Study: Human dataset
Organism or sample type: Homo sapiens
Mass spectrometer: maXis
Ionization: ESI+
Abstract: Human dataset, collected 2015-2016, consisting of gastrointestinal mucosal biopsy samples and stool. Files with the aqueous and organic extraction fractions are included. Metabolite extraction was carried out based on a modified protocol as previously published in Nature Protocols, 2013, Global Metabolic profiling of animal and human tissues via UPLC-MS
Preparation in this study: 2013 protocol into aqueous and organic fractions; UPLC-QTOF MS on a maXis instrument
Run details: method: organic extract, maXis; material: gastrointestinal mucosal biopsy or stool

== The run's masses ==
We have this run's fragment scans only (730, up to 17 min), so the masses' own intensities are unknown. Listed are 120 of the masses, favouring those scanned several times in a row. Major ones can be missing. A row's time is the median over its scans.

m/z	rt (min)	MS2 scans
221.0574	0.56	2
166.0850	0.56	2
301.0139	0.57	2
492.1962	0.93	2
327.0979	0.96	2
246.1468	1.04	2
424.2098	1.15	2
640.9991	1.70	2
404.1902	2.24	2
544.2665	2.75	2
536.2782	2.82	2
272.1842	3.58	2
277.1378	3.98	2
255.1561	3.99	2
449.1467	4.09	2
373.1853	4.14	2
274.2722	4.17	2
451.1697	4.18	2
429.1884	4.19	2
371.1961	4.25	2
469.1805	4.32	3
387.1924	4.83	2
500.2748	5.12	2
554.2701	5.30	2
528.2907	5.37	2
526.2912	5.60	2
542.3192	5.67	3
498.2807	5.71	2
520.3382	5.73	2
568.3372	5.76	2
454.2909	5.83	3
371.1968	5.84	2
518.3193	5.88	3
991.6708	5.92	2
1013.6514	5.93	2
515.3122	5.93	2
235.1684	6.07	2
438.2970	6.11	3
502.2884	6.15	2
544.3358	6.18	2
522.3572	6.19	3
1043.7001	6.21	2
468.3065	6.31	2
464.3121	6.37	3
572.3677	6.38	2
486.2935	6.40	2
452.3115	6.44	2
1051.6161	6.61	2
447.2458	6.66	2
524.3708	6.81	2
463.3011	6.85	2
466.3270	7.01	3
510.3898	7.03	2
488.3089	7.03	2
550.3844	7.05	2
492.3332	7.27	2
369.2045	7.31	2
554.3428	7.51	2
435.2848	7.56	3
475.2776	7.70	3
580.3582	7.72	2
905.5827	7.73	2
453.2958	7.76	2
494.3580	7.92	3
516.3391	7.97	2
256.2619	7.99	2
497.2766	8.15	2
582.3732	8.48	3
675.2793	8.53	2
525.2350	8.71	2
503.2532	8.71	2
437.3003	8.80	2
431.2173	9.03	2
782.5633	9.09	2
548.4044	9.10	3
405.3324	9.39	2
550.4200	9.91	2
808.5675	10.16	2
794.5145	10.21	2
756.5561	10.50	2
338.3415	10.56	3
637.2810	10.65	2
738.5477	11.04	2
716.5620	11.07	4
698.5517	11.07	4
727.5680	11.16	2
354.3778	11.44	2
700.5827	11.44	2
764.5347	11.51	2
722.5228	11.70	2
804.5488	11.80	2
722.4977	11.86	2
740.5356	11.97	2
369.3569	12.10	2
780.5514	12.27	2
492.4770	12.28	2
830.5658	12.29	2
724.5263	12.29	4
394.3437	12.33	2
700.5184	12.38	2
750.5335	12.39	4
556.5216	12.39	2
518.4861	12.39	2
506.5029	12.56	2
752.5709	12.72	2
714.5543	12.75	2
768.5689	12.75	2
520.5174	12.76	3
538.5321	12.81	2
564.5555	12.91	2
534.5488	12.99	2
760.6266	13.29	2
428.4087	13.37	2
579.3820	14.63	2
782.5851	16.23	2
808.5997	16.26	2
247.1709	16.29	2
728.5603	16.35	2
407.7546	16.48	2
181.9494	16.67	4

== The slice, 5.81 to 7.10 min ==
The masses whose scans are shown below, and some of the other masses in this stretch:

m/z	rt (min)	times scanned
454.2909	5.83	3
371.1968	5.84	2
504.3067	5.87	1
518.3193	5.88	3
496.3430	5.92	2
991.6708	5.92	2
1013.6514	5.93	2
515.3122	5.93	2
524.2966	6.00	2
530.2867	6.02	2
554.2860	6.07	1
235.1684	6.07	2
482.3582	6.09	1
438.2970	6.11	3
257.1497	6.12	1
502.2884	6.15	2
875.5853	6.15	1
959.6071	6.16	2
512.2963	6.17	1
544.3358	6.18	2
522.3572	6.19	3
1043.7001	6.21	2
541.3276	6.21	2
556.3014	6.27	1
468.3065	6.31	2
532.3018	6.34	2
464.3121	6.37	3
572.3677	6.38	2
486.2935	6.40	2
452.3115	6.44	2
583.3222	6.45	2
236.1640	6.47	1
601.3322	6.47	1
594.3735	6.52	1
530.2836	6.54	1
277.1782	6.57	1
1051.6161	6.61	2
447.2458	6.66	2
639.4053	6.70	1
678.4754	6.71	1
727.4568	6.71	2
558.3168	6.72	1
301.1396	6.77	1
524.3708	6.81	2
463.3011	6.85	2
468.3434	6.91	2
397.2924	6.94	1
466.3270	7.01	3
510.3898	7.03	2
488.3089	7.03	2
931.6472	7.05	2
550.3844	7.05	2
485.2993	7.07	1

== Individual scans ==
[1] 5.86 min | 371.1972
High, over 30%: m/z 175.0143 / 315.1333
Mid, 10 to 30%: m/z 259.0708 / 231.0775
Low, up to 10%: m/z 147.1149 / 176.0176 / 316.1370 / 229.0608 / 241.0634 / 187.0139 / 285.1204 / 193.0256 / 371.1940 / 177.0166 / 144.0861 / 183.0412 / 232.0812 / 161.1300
C19H32O5P+; most likely C19H31O5P as [M+H]+. No structure assigned.
Ranked candidates for C19H31O5P [M+H]+: CC1(CO)COP(=O)(Oc2ccc(C(C)(C)C)cc2C(C)(C)C)OC1 (in silico): 0.15; none of these: 0.85
Annotated peaks: 175.0143: C6H8O4P+; 231.0775: C10H16O4P+; 259.0708: C11H16O5P+; 315.1333: C15H24O5P+ (loss of C4H8); 371.1940: precursor

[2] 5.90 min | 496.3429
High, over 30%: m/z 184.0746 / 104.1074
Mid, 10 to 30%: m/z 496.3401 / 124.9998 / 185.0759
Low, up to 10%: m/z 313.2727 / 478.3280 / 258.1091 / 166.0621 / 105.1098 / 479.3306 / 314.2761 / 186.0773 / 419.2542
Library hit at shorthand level: LPC 16:0 | C24H50NO7P | [M+H]+. The spectrum gives chain length, not branching or attachment site. Belongs to lysophosphatidylcholine.
Annotated peaks: 104.1074: C5H14NO+; 124.9998: C2H6O4P+; 166.0621: C5H13NO3P+; 258.1091: C8H21NO6P+; 313.2727: C19H37O3+; 419.2542: C21H40O6P+; 478.3280: C24H49NO6P+ (loss of H2O); 496.3401: precursor

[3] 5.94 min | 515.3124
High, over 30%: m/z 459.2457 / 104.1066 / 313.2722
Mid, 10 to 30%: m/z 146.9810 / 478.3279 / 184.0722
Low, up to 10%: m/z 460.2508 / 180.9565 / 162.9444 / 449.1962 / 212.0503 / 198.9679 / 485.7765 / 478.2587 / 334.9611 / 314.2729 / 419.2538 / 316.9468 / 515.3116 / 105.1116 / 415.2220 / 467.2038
Ion formula probably C26H47N2O6S+. Another ion of the same compound would help confirm this. Some main peaks are unassigned, so the spectrum may be mixed.

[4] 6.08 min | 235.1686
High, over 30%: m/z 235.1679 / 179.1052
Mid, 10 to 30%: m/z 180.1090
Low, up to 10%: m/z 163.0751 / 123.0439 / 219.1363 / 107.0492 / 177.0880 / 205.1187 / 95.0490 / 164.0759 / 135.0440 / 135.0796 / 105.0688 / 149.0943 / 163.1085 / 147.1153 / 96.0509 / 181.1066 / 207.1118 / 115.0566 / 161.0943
[M+H]+ of C15H22O2, probably 3,5-Ditert-butyl-4-hydroxybenzaldehyde, CC(C)(C)c1cc(C=O)cc(C(C)(C)C)c1O.
Ranked candidates for C15H22O2 [M+H]+: 3,5-Ditert-butyl-4-hydroxybenzaldehyde, CC(C)(C)c1cc(C=O)cc(C(C)(C)C)c1O: 0.88; 3,5-Di-tert-butylsalicylaldehyde, CC(C)(C)c1cc(C=O)c(O)c(C(C)(C)C)c1: 0.05; none of these: 0.07
Annotated peaks: 123.0439: C7H7O2+; 163.0751: C10H11O2+ (loss of C5H12); 179.1052: C11H15O2+ (loss of C4H8); 219.1363: C14H19O2+ (loss of CH4); 235.1679: precursor

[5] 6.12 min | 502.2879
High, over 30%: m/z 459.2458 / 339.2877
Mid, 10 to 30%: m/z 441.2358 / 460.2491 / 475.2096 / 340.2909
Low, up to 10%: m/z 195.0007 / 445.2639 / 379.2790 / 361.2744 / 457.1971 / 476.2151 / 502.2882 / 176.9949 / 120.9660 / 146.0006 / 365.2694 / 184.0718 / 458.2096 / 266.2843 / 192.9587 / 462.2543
Ion formula C23H46NNaO7P+; adduct and structure open. Class: Glycerophospholipids.
Annotated peaks: 146.0006: C4H5NO3P+; 195.0007: C3H9NaO6P+; 266.2843: C18H36N+; 365.2694: C22H37O4+; 379.2790: C21H40NaO4+; 441.2358: C21H39NaO6P+ (loss of C2H7NO); 445.2639: C21H43NaO6P+ (loss of C2H3NO); 459.2458: C21H41NaO7P+ (loss of C2H5N); 502.2882: precursor

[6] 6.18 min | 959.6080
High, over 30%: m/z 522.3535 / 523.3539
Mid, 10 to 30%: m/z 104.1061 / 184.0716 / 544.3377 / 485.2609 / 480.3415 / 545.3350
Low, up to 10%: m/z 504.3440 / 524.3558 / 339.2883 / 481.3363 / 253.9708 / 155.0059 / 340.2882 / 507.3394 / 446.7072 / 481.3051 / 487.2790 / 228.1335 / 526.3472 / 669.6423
Ion formula C46H93N2O14P2+; adduct and structure open. This scan alone may not settle the call. Some main peaks are unassigned, so the spectrum may be mixed.

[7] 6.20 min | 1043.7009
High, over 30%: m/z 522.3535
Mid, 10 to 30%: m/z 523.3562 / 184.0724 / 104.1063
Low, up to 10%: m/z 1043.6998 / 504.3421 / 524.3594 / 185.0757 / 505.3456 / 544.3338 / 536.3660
Ion formula C52H105N2O14P2+; adduct and structure open. Some main peaks are unassigned, so the spectrum may be mixed.

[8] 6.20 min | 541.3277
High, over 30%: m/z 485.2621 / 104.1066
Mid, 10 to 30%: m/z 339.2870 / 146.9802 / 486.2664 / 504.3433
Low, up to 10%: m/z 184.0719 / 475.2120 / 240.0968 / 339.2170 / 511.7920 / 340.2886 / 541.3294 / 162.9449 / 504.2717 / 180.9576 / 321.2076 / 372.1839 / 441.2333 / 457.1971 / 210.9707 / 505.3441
Losses from the precursor: C4H8 to 485.2621. Small ions: 104.1066 C5H14NO+.

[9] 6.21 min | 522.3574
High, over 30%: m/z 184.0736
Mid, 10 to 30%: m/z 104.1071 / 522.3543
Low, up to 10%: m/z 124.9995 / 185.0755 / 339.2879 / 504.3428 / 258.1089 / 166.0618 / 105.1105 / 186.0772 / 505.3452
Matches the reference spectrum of LPC 18:1: C26H52NO7P, ion [M+H]+. The chain is known only by its carbons and double bonds.
Annotated peaks: 104.1071: C5H14NO+; 124.9995: C2H6O4P+; 166.0618: C5H13NO3P+; 258.1089: C8H21NO6P+; 339.2879: C21H39O3+; 504.3428: C26H51NO6P+ (loss of H2O); 522.3543: precursor

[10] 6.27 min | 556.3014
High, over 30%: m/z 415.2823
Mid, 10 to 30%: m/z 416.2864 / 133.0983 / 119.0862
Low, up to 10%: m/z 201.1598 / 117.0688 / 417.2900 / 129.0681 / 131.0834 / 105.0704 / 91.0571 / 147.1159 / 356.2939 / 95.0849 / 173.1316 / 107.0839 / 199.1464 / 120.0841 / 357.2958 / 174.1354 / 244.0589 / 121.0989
Ion formula C28H47NO8P+; adduct and structure open.
Annotated peaks: 95.0849: C7H11+; 105.0704: C8H9+; 107.0839: C8H11+; 117.0688: C9H9+; 119.0862: C9H11+; 129.0681: C10H9+; 147.1159: C11H15+; 173.1316: C13H17+; 199.1464: C15H19+; 356.2939: C24H38NO+; 357.2958: C21H41O4+; 415.2823: C26H39O4+

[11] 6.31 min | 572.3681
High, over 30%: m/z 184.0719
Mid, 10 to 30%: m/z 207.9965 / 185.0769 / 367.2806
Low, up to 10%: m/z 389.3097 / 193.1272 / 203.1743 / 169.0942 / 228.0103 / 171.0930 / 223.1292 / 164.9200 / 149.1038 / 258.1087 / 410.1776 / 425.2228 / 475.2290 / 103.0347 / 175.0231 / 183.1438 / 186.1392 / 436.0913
Ion formula probably C30H55NO7P+. This scan alone may not settle the call.
Annotated peaks: 258.1087: C8H21NO6P+; 367.2806: C22H39O4+

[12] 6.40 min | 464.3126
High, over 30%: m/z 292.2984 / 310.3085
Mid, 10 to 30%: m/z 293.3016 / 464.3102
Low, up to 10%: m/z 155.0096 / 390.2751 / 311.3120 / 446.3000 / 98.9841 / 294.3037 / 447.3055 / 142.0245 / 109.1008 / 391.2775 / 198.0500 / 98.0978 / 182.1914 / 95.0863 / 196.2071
[M+H]+ of LPE O-18:2, C23H46NO6P; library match, given at the level the spectrum supports. The chain is known only by its carbons and double bonds.
Annotated peaks: 155.0096: C3H8O5P+; 292.2984: C20H38N+; 310.3085: C20H40NO+; 390.2751: C20H41NO4P+ (loss of C3H6O2); 446.3000: C23H45NO5P+ (loss of H2O); 464.3102: precursor

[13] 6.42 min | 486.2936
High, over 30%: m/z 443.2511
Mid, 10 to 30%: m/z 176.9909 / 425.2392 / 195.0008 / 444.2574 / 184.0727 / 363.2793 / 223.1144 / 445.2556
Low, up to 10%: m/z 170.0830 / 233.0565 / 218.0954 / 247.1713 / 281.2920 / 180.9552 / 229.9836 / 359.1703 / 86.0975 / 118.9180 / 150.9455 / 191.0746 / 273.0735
Comes out with scan 12, and the two masses fit one molecule, C23H46NO6P, as [M+H]+ there and [M+Na]+ here. Tentatively the lipid LPE O-18:2 (C23H46NO6P, [M+Na]+).
Annotated peaks: 86.0975: C5H12N+; 176.9909: C3H7NaO5P+; 195.0008: C3H9NaO6P+; 425.2392: C21H39NaO5P+ (loss of C2H7NO); 443.2511: C21H41NaO6P+ (loss of C2H5N)

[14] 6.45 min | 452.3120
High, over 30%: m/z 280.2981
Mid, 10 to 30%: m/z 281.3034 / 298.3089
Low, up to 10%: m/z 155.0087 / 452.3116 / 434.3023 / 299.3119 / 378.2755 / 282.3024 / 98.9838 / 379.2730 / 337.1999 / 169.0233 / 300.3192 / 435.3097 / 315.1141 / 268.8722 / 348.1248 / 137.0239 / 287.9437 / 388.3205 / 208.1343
Tentatively the lipid LPE O-17:1 (C22H46NO6P, [M+H]+).
Annotated peaks: 155.0087: C3H8O5P+; 280.2981: C19H38N+; 298.3089: C19H40NO+; 378.2755: C19H41NO4P+ (loss of C3H6O2); 434.3023: C22H45NO5P+ (loss of H2O); 452.3116: precursor

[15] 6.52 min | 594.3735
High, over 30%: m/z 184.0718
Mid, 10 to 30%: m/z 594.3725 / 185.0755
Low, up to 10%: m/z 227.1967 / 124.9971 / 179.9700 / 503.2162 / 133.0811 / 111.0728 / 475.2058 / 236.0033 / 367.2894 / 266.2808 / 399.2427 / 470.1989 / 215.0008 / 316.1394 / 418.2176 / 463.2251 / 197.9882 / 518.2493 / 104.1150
Tentatively the lipid PC 21:1;O (C29H56NO9P, [M+H]+).
Annotated peaks: 179.9700: C3H3NO6P+; 594.3725: precursor

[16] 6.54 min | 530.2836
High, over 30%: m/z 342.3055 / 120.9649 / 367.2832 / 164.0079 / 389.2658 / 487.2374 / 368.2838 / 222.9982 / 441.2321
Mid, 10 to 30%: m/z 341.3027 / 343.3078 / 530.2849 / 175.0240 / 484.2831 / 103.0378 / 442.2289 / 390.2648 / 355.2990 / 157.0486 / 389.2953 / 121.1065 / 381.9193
Likely the lipid PE 19:1 (C24H46NO8P, [M+Na]+).
Annotated peaks: 103.0378: C4H7O3+; 157.0486: C7H9O4+; 164.0079: C2H8NNaO4P+; 341.3027: C21H41O3+; 389.2658: C22H38NaO4+; 442.2289: C20H38NNaO6P+ (loss of C4H8O2); 487.2374: C22H41NaO8P+ (loss of C2H5N); 530.2849: precursor

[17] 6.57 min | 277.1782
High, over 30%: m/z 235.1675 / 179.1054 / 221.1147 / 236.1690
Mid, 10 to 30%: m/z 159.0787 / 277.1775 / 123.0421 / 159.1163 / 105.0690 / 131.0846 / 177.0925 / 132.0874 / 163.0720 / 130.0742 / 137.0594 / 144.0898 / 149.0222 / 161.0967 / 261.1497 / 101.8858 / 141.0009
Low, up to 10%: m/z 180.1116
Ion formula probably C17H25O3+.
Annotated peaks: 105.0690: C8H9+; 131.0846: C10H11+; 137.0594: C8H9O2+; 149.0222: C8H5O3+; 159.0787: C11H11O+; 159.1163: C12H15+; 161.0967: C11H13O+; 179.1054: C11H15O2+ (loss of C6H10O); 221.1147: C13H17O3+ (loss of C4H8); 235.1675: C15H23O2+ (loss of C2H2O); 261.1497: C16H21O3+ (loss of CH4); 277.1775: precursor

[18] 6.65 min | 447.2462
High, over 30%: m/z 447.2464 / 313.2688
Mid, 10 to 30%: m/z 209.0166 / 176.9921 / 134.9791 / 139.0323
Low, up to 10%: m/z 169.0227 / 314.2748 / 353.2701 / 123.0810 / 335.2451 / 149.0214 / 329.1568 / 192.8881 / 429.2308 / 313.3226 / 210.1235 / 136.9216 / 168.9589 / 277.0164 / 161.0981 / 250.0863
Ion formula probably C20H41NaO7P+. This scan alone may not settle the call.

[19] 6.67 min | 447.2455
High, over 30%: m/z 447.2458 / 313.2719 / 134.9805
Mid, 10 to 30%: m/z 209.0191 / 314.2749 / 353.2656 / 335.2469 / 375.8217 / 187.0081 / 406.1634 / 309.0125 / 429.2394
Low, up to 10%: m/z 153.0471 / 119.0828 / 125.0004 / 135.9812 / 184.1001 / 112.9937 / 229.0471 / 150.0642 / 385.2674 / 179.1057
C20H41NaO7P+; most likely C20H41O7P as [M+Na]+. No structure assigned. This scan alone may not settle the call.
Ranked candidates for C20H41O7P [M+Na]+: CCCCCCCCCCCCCCCC(=O)OCC(O)COP(=O)(O)OC: 0.25; none of these: 0.75
Annotated peaks: 134.9805: CH5NaO4P+; 179.1057: C11H15O2+; 313.2719: C19H37O3+; 353.2656: C19H38NaO4+ (loss of CH3O3P); 429.2394: C20H39NaO6P+ (loss of H2O); 447.2458: precursor

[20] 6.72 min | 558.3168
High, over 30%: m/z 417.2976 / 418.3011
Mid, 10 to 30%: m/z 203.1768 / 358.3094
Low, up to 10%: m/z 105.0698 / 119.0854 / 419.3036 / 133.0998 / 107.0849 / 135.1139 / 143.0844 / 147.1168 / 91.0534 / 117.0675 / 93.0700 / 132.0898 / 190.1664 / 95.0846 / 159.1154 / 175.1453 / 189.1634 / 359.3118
C28H49NO8P+; most likely C28H48NO8P as [M+H]+. No structure assigned.
Annotated peaks: 91.0534: C7H7+; 105.0698: C8H9+; 107.0849: C8H11+; 119.0854: C9H11+; 133.0998: C10H13+; 143.0844: C11H11+; 147.1168: C11H15+; 358.3094: C24H40NO+; 417.2976: C26H41O4+

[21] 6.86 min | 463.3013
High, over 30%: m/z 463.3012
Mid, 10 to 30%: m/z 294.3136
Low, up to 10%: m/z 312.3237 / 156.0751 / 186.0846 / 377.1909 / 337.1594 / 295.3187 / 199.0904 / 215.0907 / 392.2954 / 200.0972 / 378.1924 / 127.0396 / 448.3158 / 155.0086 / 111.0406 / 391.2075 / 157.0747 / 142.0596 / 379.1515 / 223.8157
Ion formula probably C25H44NaO6+. Another ion of the same compound would help confirm this.

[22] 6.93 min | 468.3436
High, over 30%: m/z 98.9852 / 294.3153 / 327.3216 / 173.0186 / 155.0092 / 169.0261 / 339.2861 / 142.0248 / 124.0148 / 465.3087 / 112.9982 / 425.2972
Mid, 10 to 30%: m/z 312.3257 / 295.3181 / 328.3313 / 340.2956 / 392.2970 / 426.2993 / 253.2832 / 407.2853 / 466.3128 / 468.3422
Ion formula probably C23H51NO6P+.
Annotated peaks: 112.9982: CH6O4P+; 124.0148: C2H7NO3P+; 142.0248: C2H9NO4P+; 155.0092: C3H8O5P+; 169.0261: C4H10O5P+; 294.3153: C20H40N+; 312.3257: C20H42NO+; 339.2861: C21H39O3+; 426.2993: C20H45NO6P+ (loss of C3H6); 468.3422: precursor

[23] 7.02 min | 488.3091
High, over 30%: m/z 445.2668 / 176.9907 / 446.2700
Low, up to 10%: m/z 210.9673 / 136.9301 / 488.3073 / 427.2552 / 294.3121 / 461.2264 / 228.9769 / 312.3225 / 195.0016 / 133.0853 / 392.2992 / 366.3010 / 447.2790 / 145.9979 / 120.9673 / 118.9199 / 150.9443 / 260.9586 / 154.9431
Tentatively the lipid LPE O-18:1 (C23H48NO6P, [M+Na]+).
Annotated peaks: 120.9673: C2H2O4P+; 145.9979: C2H6NNaO3P+; 176.9907: C3H7NaO5P+; 195.0016: C3H9NaO6P+; 294.3121: C20H40N+; 312.3225: C20H42NO+; 427.2552: C21H41NaO5P+ (loss of C2H7NO); 445.2668: C21H43NaO6P+ (loss of C2H5N); 447.2790: C21H45NaO6P+ (loss of C2H3N); 488.3073: precursor

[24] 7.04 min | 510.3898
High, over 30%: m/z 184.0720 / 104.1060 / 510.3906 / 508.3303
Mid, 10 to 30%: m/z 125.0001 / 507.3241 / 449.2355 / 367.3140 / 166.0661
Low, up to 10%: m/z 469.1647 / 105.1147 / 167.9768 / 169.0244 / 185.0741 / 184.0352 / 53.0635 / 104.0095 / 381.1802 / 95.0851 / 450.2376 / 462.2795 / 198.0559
Tentatively the lipid LPC O-18:0 (C26H56NO6P, [M+H]+).
Annotated peaks: 95.0851: C7H11+; 104.1060: C5H14NO+; 125.0001: C2H6O4P+; 169.0244: C4H10O5P+; 184.0352: C4H11NO5P+; 510.3906: precursor

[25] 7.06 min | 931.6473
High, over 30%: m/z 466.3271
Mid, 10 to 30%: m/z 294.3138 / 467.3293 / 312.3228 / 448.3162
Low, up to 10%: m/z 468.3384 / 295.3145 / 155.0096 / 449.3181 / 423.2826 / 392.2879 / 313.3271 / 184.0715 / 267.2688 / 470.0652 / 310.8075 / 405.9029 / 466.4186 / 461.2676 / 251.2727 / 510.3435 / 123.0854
Appears at about the same time as scan 23, and the two masses fit one molecule, C23H48NO6P, as [M+Na]+ there and [2M+H]+ here. So this ion is probably C46H97N2O12P2+.
Annotated peaks: 155.0096: C3H8O5P+; 294.3138: C20H40N+; 312.3228: C20H42NO+

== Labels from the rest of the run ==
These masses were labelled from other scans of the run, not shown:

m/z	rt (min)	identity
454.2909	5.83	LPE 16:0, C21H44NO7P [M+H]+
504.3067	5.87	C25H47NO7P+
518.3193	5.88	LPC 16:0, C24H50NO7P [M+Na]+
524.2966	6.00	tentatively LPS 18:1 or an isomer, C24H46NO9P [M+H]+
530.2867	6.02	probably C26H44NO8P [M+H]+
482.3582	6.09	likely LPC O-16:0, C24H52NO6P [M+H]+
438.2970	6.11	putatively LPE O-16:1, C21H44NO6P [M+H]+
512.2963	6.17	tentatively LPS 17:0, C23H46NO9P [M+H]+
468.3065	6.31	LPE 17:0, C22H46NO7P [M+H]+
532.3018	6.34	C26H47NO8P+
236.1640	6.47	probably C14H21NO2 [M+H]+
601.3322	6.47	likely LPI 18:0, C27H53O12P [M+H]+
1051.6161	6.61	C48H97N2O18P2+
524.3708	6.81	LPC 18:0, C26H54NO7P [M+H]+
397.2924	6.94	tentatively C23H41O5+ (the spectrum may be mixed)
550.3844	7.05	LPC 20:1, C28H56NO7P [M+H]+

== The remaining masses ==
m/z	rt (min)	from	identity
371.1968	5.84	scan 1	probably C19H31O5P [M+H]+
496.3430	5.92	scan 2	putatively LPC 16:0, C24H50NO7P [M+H]+
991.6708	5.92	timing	probably [2M+H]+ of the molecule that gives 496.3430 (putatively LPC 16:0)
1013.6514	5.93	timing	probably [2M+Na]+ of the molecule that gives 518.3193 (LPC 16:0)
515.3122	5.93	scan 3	tentatively C26H47N2O6S+ (the spectrum may be mixed)
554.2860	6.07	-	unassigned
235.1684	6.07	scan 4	likely 3,5-Ditert-butyl-4-hydroxybenzaldehyde, C15H22O2 [M+H]+, usually a lab contaminant
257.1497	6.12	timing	probably [M+Na]+ of the molecule that gives 235.1684 (likely 3,5-Ditert-butyl-4-hydroxybenzaldehyde), usually a lab contaminant
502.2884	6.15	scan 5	C23H46NNaO7P+
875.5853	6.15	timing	probably [2M+H]+ of the molecule that gives 438.2970 (putatively LPE O-16:1)
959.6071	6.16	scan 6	probably C46H93N2O14P2+ (the spectrum may be mixed)
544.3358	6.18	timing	probably [M+Na]+ of the molecule that gives 522.3572 (putatively LPC 18:1)
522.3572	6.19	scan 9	putatively LPC 18:1, C26H52NO7P [M+H]+
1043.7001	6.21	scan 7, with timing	probably [2M+H]+ of the molecule that gives 522.3572 (putatively LPC 18:1)
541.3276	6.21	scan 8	unassigned
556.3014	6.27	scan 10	C28H47NO8P+
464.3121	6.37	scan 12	putatively LPE O-18:2, C23H46NO6P [M+H]+
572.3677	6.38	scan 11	tentatively C30H55NO7P+
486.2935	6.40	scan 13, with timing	probably [M+Na]+ of the molecule that gives 464.3121 (putatively LPE O-18:2)
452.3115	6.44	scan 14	tentatively LPE O-17:1, C22H46NO6P [M+H]+
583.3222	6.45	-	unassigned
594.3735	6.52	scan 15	tentatively PC 21:1;O, C29H56NO9P [M+H]+
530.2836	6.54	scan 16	likely PE 19:1, C24H46NO8P [M+Na]+
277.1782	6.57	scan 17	tentatively C17H25O3+
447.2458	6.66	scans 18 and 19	probably C20H41O7P [M+Na]+
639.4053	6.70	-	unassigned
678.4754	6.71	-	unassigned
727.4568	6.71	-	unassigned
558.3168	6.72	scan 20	probably C28H48NO8P [M+H]+
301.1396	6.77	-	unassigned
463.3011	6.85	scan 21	tentatively C25H44NaO6+
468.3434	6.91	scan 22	tentatively C23H51NO6P+
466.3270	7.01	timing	probably [M+H]+ of the molecule that gives 488.3089 (tentatively LPE O-18:1)
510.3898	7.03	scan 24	tentatively LPC O-18:0, C26H56NO6P [M+H]+
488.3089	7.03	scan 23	tentatively LPE O-18:1, C23H48NO6P [M+Na]+
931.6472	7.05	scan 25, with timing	probably [2M+H]+ of the molecule that gives 488.3089 (tentatively LPE O-18:1)
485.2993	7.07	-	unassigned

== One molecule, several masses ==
- At 5.88 min, 2 masses probably come from one molecule, LPC 16:0 (C24H50NO7P): 518.3193 [M+Na]+ and 1013.6514 [2M+Na]+.
- At 5.92 min, 2 masses probably come from one molecule, putatively LPC 16:0 (C24H50NO7P): 496.3430 [M+H]+ and 991.6708 [2M+H]+.
- At 6.07 min, 2 masses probably come from one molecule, likely 3,5-Ditert-butyl-4-hydroxybenzaldehyde (C15H22O2), usually a lab contaminant: 235.1684 [M+H]+ and 257.1497 [M+Na]+.
- At 6.11 min, 2 masses probably come from one molecule, putatively LPE O-16:1 (C21H44NO6P): 438.2970 [M+H]+ and 875.5853 [2M+H]+.
- At 6.19 min, 3 masses probably come from one molecule, putatively LPC 18:1 (C26H52NO7P): 522.3572 [M+H]+, 544.3358 [M+Na]+ and 1043.7001 [2M+H]+.
- At 6.37 min, 2 masses probably come from one molecule, putatively LPE O-18:2 (C23H46NO6P): 464.3121 [M+H]+ and 486.2935 [M+Na]+.
- At 7.03 min, 3 masses probably come from one molecule, tentatively LPE O-18:1 (C23H48NO6P): 488.3089 [M+Na]+, 466.3270 [M+H]+ and 931.6472 [2M+H]+.